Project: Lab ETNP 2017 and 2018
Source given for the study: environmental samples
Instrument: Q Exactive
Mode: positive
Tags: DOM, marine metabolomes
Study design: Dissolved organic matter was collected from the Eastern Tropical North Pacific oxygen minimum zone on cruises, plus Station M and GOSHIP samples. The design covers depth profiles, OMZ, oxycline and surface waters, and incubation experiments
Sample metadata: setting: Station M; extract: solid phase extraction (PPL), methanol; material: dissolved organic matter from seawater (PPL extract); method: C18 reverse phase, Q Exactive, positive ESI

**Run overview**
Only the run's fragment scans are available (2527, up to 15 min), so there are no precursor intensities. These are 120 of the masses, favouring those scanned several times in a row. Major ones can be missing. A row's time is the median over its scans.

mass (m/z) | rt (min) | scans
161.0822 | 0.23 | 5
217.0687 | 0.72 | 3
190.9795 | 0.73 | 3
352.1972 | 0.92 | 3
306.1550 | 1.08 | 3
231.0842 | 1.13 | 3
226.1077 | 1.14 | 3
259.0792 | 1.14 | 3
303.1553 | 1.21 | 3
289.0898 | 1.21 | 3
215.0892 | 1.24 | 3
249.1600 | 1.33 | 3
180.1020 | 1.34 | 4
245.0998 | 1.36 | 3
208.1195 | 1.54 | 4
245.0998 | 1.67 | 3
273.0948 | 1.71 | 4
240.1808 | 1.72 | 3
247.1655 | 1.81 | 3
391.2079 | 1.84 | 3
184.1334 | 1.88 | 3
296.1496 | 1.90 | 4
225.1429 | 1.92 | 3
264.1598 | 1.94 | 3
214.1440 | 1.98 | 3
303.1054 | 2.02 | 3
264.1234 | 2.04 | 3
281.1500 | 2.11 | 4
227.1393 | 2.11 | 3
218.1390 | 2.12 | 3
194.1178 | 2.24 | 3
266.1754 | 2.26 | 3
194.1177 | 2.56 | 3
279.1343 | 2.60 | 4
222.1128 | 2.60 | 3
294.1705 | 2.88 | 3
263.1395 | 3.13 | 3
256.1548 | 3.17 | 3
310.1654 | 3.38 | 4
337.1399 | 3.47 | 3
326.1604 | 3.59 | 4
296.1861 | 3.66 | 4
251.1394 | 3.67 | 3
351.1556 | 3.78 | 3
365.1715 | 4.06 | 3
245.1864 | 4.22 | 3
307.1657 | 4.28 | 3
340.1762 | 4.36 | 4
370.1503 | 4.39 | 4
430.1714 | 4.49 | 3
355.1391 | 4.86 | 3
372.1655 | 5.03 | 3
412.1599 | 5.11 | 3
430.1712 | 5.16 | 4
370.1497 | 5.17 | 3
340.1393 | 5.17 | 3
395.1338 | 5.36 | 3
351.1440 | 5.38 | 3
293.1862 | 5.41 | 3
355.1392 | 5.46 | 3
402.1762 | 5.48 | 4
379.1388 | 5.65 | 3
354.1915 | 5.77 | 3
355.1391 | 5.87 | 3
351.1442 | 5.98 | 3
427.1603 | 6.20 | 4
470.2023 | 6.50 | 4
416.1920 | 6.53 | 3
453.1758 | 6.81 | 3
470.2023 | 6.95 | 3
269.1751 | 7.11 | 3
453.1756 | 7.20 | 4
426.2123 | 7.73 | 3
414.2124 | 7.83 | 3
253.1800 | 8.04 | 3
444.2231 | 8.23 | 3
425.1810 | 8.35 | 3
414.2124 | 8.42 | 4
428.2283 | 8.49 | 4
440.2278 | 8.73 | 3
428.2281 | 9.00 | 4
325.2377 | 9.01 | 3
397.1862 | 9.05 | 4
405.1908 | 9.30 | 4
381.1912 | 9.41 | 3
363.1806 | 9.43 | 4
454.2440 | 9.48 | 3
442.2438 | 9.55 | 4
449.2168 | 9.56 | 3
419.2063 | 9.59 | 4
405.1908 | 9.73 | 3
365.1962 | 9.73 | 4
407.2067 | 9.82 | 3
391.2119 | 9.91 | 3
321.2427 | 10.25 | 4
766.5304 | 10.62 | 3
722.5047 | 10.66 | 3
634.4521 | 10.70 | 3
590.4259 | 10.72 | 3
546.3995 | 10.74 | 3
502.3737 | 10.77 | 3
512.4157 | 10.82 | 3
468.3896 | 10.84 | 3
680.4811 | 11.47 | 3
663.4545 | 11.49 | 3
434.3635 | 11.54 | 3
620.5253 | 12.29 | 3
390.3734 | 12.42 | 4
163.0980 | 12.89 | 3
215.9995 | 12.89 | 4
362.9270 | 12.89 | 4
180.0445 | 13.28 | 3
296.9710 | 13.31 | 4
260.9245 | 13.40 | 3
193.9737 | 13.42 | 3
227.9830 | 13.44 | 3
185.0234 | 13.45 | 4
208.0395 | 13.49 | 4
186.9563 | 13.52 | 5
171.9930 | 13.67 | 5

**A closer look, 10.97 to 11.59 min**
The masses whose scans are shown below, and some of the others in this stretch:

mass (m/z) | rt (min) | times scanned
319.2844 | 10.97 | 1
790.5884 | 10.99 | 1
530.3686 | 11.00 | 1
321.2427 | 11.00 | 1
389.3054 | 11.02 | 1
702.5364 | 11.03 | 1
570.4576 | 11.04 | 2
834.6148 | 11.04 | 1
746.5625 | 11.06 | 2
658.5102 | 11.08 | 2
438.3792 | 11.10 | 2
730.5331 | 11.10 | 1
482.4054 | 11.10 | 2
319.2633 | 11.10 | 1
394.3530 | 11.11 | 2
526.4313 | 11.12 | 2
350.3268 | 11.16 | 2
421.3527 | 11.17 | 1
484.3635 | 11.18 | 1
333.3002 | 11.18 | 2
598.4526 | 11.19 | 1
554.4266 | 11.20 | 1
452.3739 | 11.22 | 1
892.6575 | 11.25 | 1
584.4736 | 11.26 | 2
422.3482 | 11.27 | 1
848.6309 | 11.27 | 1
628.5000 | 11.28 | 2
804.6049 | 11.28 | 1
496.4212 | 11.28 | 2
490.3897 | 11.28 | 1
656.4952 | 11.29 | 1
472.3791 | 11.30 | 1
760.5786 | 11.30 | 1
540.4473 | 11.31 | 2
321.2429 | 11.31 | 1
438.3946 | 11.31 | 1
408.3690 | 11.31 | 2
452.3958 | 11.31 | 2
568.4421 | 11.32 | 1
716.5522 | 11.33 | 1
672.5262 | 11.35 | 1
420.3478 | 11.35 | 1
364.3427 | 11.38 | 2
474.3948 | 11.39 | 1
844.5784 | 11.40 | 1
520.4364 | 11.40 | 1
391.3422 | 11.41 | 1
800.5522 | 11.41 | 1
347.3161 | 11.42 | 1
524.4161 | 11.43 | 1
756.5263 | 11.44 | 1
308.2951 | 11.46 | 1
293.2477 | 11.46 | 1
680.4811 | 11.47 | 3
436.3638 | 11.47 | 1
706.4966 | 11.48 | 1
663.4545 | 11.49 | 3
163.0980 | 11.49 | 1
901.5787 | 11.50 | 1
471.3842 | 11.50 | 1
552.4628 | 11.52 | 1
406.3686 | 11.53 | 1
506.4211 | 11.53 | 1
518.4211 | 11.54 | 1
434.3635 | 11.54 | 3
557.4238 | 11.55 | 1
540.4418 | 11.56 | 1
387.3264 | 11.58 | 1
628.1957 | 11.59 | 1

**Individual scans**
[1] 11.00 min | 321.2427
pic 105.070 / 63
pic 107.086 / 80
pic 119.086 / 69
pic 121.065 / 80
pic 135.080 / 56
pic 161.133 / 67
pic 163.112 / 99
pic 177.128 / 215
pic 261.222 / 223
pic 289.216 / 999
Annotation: Composition C20H33O3+; not identified further.
Fragment ions:
105.070: C8H9+
107.086: C8H11+
119.086: C9H11+
121.065: C8H9O+
135.080: C9H11O+
161.133: C12H17+
163.112: C11H15O+
177.128: C12H17O+
261.222: C18H29O+
289.216: C19H29O2+

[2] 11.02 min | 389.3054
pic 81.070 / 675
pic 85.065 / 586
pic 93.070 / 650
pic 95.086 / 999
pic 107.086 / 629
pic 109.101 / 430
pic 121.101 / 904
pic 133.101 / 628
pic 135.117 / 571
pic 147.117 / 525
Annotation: Composition C25H41O3+; not identified further.
Fragment ions:
81.070: C6H9+
85.065: C5H9O+
93.070: C7H9+
95.086: C7H11+
107.086: C8H11+
109.101: C8H13+
121.101: C9H13+
133.101: C10H13+
135.117: C10H15+
147.117: C11H15+

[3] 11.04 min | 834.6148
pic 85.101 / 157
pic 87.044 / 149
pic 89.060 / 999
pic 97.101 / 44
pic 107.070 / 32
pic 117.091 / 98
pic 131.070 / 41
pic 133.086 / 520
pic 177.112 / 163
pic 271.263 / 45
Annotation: [M+NH4]+ of C41H84O15; a weak lead is CCCCCCCCCCCCCOCCOCCOCCOCCOCCOCCOCCOCCOCCOCCOCCOCCOCCOCCO or something close to it. Likely class: Organooxygen compounds.
Fragment ions:
85.101: C6H13+
87.044: C4H7O2+
89.060: C4H9O2+
97.101: C7H13+
117.091: C6H13O2+
131.070: C6H11O3+
133.086: C6H13O3+
177.112: C8H17O4+
271.263: C17H35O2+
Possible structures for C41H84O15 [M+NH4]+ (probability):
CCCCCCCCCCCCCOCCOCCOCCOCCOCCOCCOCCOCCOCCOCCOCCOCCOCCOCCO, p=0.37
CC(C)CCCCCCCCCCOCCOCCOCCOCCOCCOCCOCCOCCOCCOCCOCCOCCOCCOCCO, p=0.05
none of these, p=0.58

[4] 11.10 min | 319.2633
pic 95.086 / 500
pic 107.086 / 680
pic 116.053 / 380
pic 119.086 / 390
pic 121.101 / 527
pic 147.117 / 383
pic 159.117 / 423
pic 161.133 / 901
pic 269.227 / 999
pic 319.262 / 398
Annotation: C21H35O2+; most likely C21H34O2 as [M+H]+. No structure assigned.
Fragment ions:
95.086: C7H11+
107.086: C8H11+
119.086: C9H11+
121.101: C9H13+
147.117: C11H15+
159.117: C12H15+
161.133: C12H17+
269.227: C20H29+
319.262: C21H35O2+ precursor
Possible structures for C21H34O2 [M+H]+ (probability):
COC1CCC2C3CCC4CC(=O)C(C)CC4(C)C3CCC12C, p=0.08
COC1(C)CCC2C3CCC4CC(=O)CCC4(C)C3CCC21C, p=0.06
COC1CCC2C3CCC4(C)CC(=O)CCC4(C)C3CCC12C, p=0.04
CCC12CCC(=O)CC1CCC1C3CCC(OC)C3(C)CCC12, p=0.04
none of these, p=0.78

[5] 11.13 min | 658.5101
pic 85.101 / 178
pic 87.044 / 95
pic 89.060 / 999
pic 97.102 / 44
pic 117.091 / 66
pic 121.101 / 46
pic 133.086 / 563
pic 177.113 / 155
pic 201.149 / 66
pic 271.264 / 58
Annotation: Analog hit: Polidocanol | CCCCCCCCCCCCOCCOCCOCCOCCOCCOCCOCCOCCOCCO | [M+NH4]+ | delta +58.0419 | +C3H6O. Likely C33H68O11, observed as [M+NH4]+. The link is tentative.
Fragment ions:
85.101: C6H13+
87.044: C4H7O2+
89.060: C4H9O2+
97.102: C7H13+
117.091: C6H13O2+
133.086: C6H13O3+
177.113: C8H17O4+

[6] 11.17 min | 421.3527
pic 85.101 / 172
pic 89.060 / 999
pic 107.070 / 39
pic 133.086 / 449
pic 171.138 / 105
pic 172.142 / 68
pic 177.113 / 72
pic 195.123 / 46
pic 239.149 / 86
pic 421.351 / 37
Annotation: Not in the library, but it fragments like Laureth-5 (CCCCCCCCCCCCOCCOCCOCCOCCOCCO) offset by +14.0157 = +CH2. That gives C23H48O6 ([M+H]+). The scaffold is a hypothesis.
Fragment ions:
85.101: C6H13+
195.123: C8H19O5+
239.149: C10H23O6+
421.351: C23H49O6+ precursor

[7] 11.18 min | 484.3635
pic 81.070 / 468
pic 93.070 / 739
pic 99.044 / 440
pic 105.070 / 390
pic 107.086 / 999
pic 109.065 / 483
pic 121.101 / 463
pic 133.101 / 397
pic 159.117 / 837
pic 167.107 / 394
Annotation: Tentative composition C27H50NO6+.
Fragment ions:
81.070: C6H9+
93.070: C7H9+
99.044: C5H7O2+
105.070: C8H9+
107.086: C8H11+
109.065: C7H9O+
121.101: C9H13+
133.101: C10H13+
159.117: C12H15+
167.107: C10H15O2+

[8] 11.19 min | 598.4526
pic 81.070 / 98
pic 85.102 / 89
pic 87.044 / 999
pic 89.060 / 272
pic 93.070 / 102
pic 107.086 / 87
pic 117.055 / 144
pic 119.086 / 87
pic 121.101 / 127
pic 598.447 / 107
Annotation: C30H64NO10+; most likely C30H60O10 as [M+NH4]+. No structure assigned. A better scan would help confirm this.
Fragment ions:
81.070: C6H9+
85.102: C6H13+
87.044: C4H7O2+
89.060: C4H9O2+
93.070: C7H9+
107.086: C8H11+
117.055: C5H9O3+
119.086: C9H11+
121.101: C9H13+
598.447: C30H64NO10+ precursor
Possible structures for C30H60O10 [M+NH4]+ (probability):
CCCCCCCCCCCCCC(=O)OCCOCCOCCOCCOCCOCCOCCOCCO, p=0.18
none of these, p=0.82

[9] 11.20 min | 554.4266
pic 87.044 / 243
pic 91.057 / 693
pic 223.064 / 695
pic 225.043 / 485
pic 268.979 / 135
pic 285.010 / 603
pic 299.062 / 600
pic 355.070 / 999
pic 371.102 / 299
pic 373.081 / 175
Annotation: Likely siloxane background ion.

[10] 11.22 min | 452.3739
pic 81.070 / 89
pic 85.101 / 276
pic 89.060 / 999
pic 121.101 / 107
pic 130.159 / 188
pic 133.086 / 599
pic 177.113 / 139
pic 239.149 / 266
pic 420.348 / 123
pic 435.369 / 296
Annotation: Tentative composition C27H50NO4+. A better scan would help confirm this.
Fragment ions:
81.070: C6H9+
85.101: C6H13+
121.101: C9H13+
130.159: C8H20N+
420.348: C26H46NO3+

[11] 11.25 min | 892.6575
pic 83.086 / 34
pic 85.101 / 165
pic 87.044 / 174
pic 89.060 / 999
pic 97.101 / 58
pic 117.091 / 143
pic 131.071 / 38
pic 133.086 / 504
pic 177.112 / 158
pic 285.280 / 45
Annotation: [M+NH4]+ of C44H90O16; a weak lead is CCCCCCCCCCCCCCOCCOCCOCCOCCOCCOCCOCCOCCOCCOCCOCCOCCOCCOCCOCCO or something close to it.
Fragment ions:
85.101: C6H13+
87.044: C4H7O2+
89.060: C4H9O2+
97.101: C7H13+
117.091: C6H13O2+
133.086: C6H13O3+
177.112: C8H17O4+
285.280: C18H37O2+
Possible structures for C44H90O16 [M+NH4]+ (probability):
CCCCCCCCCCCCCCOCCOCCOCCOCCOCCOCCOCCOCCOCCOCCOCCOCCOCCOCCOCCO, p=0.33
none of these, p=0.67

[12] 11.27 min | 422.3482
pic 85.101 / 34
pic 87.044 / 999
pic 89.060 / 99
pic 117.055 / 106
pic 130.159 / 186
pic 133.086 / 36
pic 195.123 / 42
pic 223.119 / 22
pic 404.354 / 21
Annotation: C22H48NO6+; most likely C22H44O6 as [M+NH4]+. No structure assigned.
Fragment ions:
87.044: C4H7O2+
117.055: C5H9O3+
195.123: C8H19O5+
Possible structures for C22H44O6 [M+NH4]+ (probability):
2-[2-[2-(2-dodecoxyethoxy)ethoxy]ethoxy]ethyl acetate, CCCCCCCCCCCCOCCOCCOCCOCCOC(C)=O, p=0.23
methyl 3-[2-[2-(2-dodecoxyethoxy)ethoxy]ethoxy]propanoate, CCCCCCCCCCCCOCCOCCOCCOCCC(=O)OC, p=0.14
none of these, p=0.63

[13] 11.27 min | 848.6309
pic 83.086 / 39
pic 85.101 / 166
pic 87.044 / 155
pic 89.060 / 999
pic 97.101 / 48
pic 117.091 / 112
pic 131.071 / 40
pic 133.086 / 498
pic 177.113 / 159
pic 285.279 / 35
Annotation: C42H90NO15+; most likely C42H86O15 as [M+NH4]+. No structure assigned. Likely class: Organooxygen compounds.
Fragment ions:
85.101: C6H13+
87.044: C4H7O2+
89.060: C4H9O2+
97.101: C7H13+
117.091: C6H13O2+
131.071: C6H11O3+
133.086: C6H13O3+
177.113: C8H17O4+
Possible structures for C42H86O15 [M+NH4]+ (probability):
CCCCCCCCCCCCCCOCCOCCOCCOCCOCCOCCOCCOCCOCCOCCOCCOCCOCCOCCO, p=0.47
none of these, p=0.53

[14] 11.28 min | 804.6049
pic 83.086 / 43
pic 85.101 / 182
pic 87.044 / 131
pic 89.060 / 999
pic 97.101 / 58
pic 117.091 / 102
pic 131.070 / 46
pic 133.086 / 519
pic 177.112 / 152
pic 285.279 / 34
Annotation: C40H86NO14+; most likely C40H82O14 as [M+NH4]+. No structure assigned.
Fragment ions:
83.086: C6H11+
85.101: C6H13+
87.044: C4H7O2+
89.060: C4H9O2+
97.101: C7H13+
117.091: C6H13O2+
131.070: C6H11O3+
133.086: C6H13O3+
177.112: C8H17O4+
Possible structures for C40H82O14 [M+NH4]+ (probability):
CCCCCCCCCCCCCCOCCOCCOCCOCCOCCOCCOCCOCCOCCOCCOCCOCCOCCO, p=0.49
none of these, p=0.51

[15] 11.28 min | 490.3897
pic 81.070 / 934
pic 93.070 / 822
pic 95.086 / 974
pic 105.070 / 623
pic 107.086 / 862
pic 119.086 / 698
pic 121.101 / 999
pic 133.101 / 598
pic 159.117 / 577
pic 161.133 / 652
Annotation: C30H52NO4+; most likely C30H48O4 as [M+NH4]+. No structure assigned.
Fragment ions:
81.070: C6H9+
93.070: C7H9+
95.086: C7H11+
105.070: C8H9+
107.086: C8H11+
119.086: C9H11+
121.101: C9H13+
133.101: C10H13+
159.117: C12H15+
161.133: C12H17+

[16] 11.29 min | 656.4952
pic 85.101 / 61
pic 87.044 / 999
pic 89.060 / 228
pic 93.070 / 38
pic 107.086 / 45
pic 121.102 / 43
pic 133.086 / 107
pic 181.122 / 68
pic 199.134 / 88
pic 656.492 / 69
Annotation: Tentative composition C33H70NO11+. The call may need more than this one scan.
Fragment ions:
85.101: C6H13+
87.044: C4H7O2+
89.060: C4H9O2+
107.086: C8H11+
121.102: C9H13+
133.086: C6H13O3+
181.122: C11H17O2+
199.134: C11H19O3+
656.492: C33H70NO11+ precursor

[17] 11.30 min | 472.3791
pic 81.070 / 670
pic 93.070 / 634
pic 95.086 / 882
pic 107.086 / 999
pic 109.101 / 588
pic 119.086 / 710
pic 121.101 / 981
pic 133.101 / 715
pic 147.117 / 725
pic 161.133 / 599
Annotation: Composition C30H50NO3+; not identified further.
Fragment ions:
81.070: C6H9+
93.070: C7H9+
95.086: C7H11+
107.086: C8H11+
109.101: C8H13+
119.086: C9H11+
121.101: C9H13+
133.101: C10H13+
147.117: C11H15+
161.133: C12H17+

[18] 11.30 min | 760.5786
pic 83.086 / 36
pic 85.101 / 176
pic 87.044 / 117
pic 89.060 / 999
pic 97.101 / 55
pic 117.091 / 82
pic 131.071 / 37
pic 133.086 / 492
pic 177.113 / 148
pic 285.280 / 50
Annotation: C38H82NO13+; most likely C38H78O13 as [M+NH4]+. No structure assigned.
Fragment ions:
85.101: C6H13+
87.044: C4H7O2+
89.060: C4H9O2+
97.101: C7H13+
117.091: C6H13O2+
133.086: C6H13O3+
177.113: C8H17O4+
285.280: C18H37O2+

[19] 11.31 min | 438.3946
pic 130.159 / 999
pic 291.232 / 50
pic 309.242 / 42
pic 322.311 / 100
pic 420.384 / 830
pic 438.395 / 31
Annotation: C27H52NO3+; most likely C27H51NO3 as [M+H]+. No structure assigned.
Fragment ions:
130.159: C8H20N+
309.242: C19H33O3+
322.311: C21H40NO+
420.384: C27H50NO2+
438.395: C27H52NO3+ precursor

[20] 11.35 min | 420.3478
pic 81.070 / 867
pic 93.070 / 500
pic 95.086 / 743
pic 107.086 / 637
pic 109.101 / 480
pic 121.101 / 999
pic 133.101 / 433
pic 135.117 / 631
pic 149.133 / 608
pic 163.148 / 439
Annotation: Composition C26H46NO3+; not identified further.
Fragment ions:
81.070: C6H9+
93.070: C7H9+
95.086: C7H11+
107.086: C8H11+
109.101: C8H13+
121.101: C9H13+
133.101: C10H13+
135.117: C10H15+
149.133: C11H17+
163.148: C12H19+

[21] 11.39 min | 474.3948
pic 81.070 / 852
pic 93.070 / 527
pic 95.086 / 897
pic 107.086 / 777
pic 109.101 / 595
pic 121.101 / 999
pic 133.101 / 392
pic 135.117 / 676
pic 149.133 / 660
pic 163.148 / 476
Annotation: Composition C30H52NO3+; not identified further.
Fragment ions:
81.070: C6H9+
93.070: C7H9+
95.086: C7H11+
107.086: C8H11+
109.101: C8H13+
121.101: C9H13+
133.101: C10H13+
135.117: C10H15+
149.133: C11H17+
163.148: C12H19+

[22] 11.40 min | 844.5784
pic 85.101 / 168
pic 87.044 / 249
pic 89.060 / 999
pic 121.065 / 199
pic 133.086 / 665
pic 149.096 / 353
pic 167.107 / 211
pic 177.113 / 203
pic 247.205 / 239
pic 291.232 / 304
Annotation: Low-mass fragments fit 167.107 C10H15O2+, 149.096 C10H13O+, 133.086 C6H13O3+, 121.065 C8H9O+, 89.060 C4H9O2+, 87.044 C4H7O2+, 85.101 C6H13+. No formula scored well. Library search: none.

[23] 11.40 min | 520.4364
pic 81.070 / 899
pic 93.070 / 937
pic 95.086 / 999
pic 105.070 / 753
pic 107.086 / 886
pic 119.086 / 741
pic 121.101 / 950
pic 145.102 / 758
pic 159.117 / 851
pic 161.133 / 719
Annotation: Tentative composition C32H58NO4+.
Fragment ions:
81.070: C6H9+
93.070: C7H9+
95.086: C7H11+
105.070: C8H9+
107.086: C8H11+
119.086: C9H11+
121.101: C9H13+
145.102: C11H13+
159.117: C12H15+
161.133: C12H17+

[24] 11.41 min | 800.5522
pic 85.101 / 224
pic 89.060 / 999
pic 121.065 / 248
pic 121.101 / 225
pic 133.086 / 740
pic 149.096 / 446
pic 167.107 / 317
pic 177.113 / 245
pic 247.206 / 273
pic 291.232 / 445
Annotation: Tentative composition C41H79NNaO12+. This ion alone may not settle the call.
Fragment ions:
85.101: C6H13+
121.065: C8H9O+
121.101: C9H13+
149.096: C10H13O+
167.107: C10H15O2+
247.206: C17H27O+
291.232: C19H31O2+

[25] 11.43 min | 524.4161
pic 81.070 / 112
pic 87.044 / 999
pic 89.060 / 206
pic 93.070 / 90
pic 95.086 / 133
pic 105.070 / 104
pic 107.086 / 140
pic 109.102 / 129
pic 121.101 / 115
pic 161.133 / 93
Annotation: C27H58NO8+; most likely C27H54O8 as [M+NH4]+. No structure assigned. A better scan would help confirm this.
Fragment ions:
81.070: C6H9+
87.044: C4H7O2+
93.070: C7H9+
95.086: C7H11+
105.070: C8H9+
107.086: C8H11+
109.102: C8H13+
121.101: C9H13+
161.133: C12H17+

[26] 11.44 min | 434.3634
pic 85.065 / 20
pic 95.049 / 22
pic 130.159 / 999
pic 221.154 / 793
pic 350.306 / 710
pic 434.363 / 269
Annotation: C27H48NO3+; most likely C27H47NO3 as [M+H]+. No structure assigned.
Fragment ions:
130.159: C8H20N+
221.154: C14H21O2+
350.306: C22H40NO2+
434.363: C27H48NO3+ precursor

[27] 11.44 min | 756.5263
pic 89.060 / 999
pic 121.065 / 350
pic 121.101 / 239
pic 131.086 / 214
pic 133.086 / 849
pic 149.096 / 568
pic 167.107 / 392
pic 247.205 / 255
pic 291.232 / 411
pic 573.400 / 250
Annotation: Tentative composition C41H74NO11+.
Fragment ions:
121.065: C8H9O+
121.101: C9H13+
131.086: C10H11+
149.096: C10H13O+
167.107: C10H15O2+
247.205: C17H27O+
291.232: C19H31O2+
573.400: C31H57O9+

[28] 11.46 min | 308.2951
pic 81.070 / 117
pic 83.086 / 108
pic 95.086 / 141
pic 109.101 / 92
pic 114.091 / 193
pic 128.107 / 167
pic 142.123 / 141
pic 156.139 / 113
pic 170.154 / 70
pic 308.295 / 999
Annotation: C20H38NO+; most likely C20H37NO as [M+H]+. No structure assigned.
Fragment ions:
81.070: C6H9+
83.086: C6H11+
95.086: C7H11+
109.101: C8H13+
114.091: C6H12NO+
128.107: C7H14NO+
142.123: C8H16NO+
156.139: C9H18NO+
170.154: C10H20NO+
308.295: C20H38NO+ precursor

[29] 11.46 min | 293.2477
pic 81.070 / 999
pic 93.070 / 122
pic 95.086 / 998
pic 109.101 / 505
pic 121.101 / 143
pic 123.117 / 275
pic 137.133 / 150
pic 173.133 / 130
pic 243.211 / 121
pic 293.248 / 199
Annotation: C19H33O2+; most likely C19H32O2 as [M+H]+. No structure assigned. Likely class: Fatty Acyls.
Fragment ions:
81.070: C6H9+
93.070: C7H9+
95.086: C7H11+
109.101: C8H13+
121.101: C9H13+
123.117: C9H15+
137.133: C10H17+
243.211: C18H27+
293.248: C19H33O2+ precursor

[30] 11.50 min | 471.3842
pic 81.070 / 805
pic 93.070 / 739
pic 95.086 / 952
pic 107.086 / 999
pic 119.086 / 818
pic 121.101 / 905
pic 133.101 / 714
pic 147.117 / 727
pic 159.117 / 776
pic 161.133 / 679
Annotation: C31H51O3+; most likely C31H50O3 as [M+H]+. No structure assigned.
Fragment ions:
81.070: C6H9+
93.070: C7H9+
95.086: C7H11+
107.086: C8H11+
119.086: C9H11+
121.101: C9H13+
133.101: C10H13+
147.117: C11H15+
159.117: C12H15+
161.133: C12H17+

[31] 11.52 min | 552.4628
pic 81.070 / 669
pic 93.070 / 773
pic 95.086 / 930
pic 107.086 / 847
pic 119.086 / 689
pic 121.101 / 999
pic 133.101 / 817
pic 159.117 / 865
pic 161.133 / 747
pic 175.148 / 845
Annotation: Level 3: related to the [M+NH4]+ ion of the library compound, CCC1C(O)C2C(CC(O)C3(C)C(C(C)CC(C)C(=O)O)CCC23)C2(C)CCC(O)CC12, with +C6H12 (+84.0939 Da). Formula C33H58O5, [M+NH4]+. The scaffold is a hypothesis.
Fragment ions:
81.070: C6H9+
93.070: C7H9+
95.086: C7H11+
107.086: C8H11+
119.086: C9H11+
121.101: C9H13+
133.101: C10H13+
159.117: C12H15+
161.133: C12H17+
175.148: C13H19+

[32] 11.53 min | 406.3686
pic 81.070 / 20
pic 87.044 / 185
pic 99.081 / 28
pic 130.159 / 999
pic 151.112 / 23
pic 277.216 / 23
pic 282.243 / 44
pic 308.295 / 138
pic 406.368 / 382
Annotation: C26H48NO2+; most likely C26H47NO2 as [M+H]+. No structure assigned.
Fragment ions:
87.044: C4H7O2+
130.159: C8H20N+
282.243: C17H32NO2+
308.295: C20H38NO+
406.368: C26H48NO2+ precursor
Possible structures for C26H47NO2 [M+H]+ (probability):
CCCCCC=CC=CC(=O)CCCCCCCC(=O)N(CCCC)CCCC (in silico), p=0.10
none of these, p=0.90

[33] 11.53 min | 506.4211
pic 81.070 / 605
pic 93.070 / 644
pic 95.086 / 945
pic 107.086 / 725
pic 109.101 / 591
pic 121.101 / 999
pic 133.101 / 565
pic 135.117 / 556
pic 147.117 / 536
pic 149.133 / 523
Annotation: Composition C31H56NO4+; not identified further.
Fragment ions:
81.070: C6H9+
93.070: C7H9+
95.086: C7H11+
107.086: C8H11+
109.101: C8H13+
121.101: C9H13+
133.101: C10H13+
135.117: C10H15+
147.117: C11H15+
149.133: C11H17+

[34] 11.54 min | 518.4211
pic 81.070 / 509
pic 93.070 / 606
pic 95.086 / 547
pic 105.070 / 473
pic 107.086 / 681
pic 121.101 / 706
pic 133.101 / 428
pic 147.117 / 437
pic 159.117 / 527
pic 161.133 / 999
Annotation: Composition C32H56NO4+; not identified further.
Fragment ions:
81.070: C6H9+
93.070: C7H9+
95.086: C7H11+
105.070: C8H9+
107.086: C8H11+
121.101: C9H13+
133.101: C10H13+
147.117: C11H15+
159.117: C12H15+
161.133: C12H17+

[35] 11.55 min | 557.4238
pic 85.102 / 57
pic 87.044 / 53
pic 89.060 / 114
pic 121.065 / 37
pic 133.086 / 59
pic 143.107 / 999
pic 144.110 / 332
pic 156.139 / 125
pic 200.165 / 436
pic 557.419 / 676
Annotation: Low-mass fragments fit 156.139 C9H18NO+, 143.107 C8H15O2+, 133.086 C6H13O3+, 89.060 C4H9O2+, 87.044 C4H7O2+, 85.102 C6H13+. No formula scored well. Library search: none.

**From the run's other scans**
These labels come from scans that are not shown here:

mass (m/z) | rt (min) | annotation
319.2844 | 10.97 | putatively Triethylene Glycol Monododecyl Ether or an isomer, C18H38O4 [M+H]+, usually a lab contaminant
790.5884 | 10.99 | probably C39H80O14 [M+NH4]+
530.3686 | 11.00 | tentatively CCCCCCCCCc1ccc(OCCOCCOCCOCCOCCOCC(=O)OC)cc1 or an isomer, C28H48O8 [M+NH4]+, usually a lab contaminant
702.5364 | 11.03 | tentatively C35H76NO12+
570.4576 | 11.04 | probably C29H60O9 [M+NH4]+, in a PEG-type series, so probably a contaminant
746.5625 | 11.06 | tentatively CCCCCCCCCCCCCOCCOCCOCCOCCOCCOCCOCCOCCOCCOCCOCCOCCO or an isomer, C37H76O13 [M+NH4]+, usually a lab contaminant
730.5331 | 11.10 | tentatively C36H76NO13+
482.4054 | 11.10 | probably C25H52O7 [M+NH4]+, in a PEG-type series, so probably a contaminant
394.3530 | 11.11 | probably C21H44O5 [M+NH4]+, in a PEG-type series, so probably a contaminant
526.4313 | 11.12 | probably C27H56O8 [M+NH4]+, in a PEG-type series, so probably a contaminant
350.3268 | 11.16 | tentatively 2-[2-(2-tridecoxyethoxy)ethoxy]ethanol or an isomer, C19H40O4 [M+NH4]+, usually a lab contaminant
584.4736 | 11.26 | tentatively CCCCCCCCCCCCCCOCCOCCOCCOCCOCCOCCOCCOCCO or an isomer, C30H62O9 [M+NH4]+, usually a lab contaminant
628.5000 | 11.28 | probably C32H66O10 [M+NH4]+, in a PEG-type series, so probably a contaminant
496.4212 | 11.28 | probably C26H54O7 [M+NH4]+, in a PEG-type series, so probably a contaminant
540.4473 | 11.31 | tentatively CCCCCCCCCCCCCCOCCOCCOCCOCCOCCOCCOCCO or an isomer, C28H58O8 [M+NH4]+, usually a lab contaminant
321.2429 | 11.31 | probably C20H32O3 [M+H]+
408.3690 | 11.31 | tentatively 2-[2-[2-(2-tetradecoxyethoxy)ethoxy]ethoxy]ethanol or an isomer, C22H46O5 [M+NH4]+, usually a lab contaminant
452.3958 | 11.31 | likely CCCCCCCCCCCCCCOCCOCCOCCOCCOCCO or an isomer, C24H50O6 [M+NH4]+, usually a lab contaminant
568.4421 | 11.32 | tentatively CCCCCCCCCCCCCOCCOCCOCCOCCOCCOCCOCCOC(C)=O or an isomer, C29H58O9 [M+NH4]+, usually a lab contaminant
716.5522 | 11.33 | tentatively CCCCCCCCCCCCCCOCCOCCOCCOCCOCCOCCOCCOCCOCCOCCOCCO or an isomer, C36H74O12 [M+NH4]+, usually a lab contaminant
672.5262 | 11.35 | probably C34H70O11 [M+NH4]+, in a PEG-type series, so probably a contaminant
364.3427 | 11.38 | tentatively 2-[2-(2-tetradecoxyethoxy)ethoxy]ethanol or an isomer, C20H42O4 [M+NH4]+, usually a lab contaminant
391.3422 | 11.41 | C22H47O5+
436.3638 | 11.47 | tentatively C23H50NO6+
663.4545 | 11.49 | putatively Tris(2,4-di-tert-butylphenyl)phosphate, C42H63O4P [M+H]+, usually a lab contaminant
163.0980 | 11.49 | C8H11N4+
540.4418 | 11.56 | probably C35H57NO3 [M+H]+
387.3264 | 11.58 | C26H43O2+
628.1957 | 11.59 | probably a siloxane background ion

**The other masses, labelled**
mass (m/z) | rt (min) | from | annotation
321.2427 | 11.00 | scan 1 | C20H33O3+
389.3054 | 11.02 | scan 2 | C25H41O3+
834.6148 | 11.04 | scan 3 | tentatively CCCCCCCCCCCCCOCCOCCOCCOCCOCCOCCOCCOCCOCCOCCOCCOCCOCCOCCO or an isomer, C41H84O15 [M+NH4]+, usually a lab contaminant
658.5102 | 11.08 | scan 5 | probably C33H68O11 [M+NH4]+
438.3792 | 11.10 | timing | probably [M+NH4]+ of the molecule that gives 421.3527 (C23H48O6)
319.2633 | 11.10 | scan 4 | probably C21H34O2 [M+H]+
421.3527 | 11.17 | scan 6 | probably C23H48O6 [M+H]+
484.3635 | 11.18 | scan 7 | tentatively C27H50NO6+
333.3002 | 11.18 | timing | probably [M+H]+ of the molecule that gives 350.3268 (tentatively 2-[2-(2-tridecoxyethoxy)ethoxy]ethanol or an isomer), usually a lab contaminant
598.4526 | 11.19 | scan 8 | probably C30H60O10 [M+NH4]+
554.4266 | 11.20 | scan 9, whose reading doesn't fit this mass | unknown
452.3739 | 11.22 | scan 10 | tentatively C27H50NO4+
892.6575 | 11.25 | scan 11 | tentatively CCCCCCCCCCCCCCOCCOCCOCCOCCOCCOCCOCCOCCOCCOCCOCCOCCOCCOCCOCCO or an isomer, C44H90O16 [M+NH4]+, usually a lab contaminant
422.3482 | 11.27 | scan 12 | probably C22H44O6 [M+NH4]+
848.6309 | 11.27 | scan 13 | probably C42H86O15 [M+NH4]+, in a PEG-type series, so probably a contaminant
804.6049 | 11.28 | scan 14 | probably C40H82O14 [M+NH4]+, in a PEG-type series, so probably a contaminant
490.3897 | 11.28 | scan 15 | probably C30H48O4 [M+NH4]+
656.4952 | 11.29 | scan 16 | tentatively C33H70NO11+
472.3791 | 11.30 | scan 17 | C30H50NO3+
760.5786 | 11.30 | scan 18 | probably C38H78O13 [M+NH4]+, in a PEG-type series, so probably a contaminant
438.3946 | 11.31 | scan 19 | probably C27H51NO3 [M+H]+
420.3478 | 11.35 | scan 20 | C26H46NO3+
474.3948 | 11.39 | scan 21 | C30H52NO3+
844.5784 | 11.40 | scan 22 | unknown
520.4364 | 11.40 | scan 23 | tentatively C32H58NO4+
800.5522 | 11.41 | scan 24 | tentatively C41H79NNaO12+
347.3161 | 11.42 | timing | probably [M+H]+ of the molecule that gives 364.3427 (tentatively 2-[2-(2-tetradecoxyethoxy)ethoxy]ethanol or an isomer), usually a lab contaminant
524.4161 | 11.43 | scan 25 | probably C27H54O8 [M+NH4]+
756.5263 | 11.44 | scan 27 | tentatively C41H74NO11+
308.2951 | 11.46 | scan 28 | probably C20H37NO [M+H]+
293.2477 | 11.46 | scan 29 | probably C19H32O2 [M+H]+
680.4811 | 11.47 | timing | probably [M+NH4]+ of the molecule that gives 663.4545 (putatively Tris(2,4-di-tert-butylphenyl)phosphate), usually a lab contaminant
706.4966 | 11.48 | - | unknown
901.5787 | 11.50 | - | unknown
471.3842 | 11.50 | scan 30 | probably C31H50O3 [M+H]+
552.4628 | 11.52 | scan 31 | probably C33H58O5 [M+NH4]+
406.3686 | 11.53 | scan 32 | probably C26H47NO2 [M+H]+
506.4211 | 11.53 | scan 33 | C31H56NO4+
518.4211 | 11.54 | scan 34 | C32H56NO4+
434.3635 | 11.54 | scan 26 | probably C27H47NO3 [M+H]+
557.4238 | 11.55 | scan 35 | unknown

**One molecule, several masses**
- At 11.16 min, 2 masses probably come from one molecule, tentatively 2-[2-(2-tridecoxyethoxy)ethoxy]ethanol or an isomer (C19H40O4), usually a lab contaminant: 350.3268 [M+NH4]+ and 333.3002 [M+H]+.
- At 11.17 min, 2 masses probably come from one molecule, C23H48O6: 421.3527 [M+H]+ and 438.3792 [M+NH4]+.
- At 11.38 min, 2 masses probably come from one molecule, tentatively 2-[2-(2-tetradecoxyethoxy)ethoxy]ethanol or an isomer (C20H42O4), usually a lab contaminant: 364.3427 [M+NH4]+ and 347.3161 [M+H]+.
- At 11.49 min, 2 masses probably come from one molecule, putatively Tris(2,4-di-tert-butylphenyl)phosphate (C42H63O4P), usually a lab contaminant: 663.4545 [M+H]+ and 680.4811 [M+NH4]+.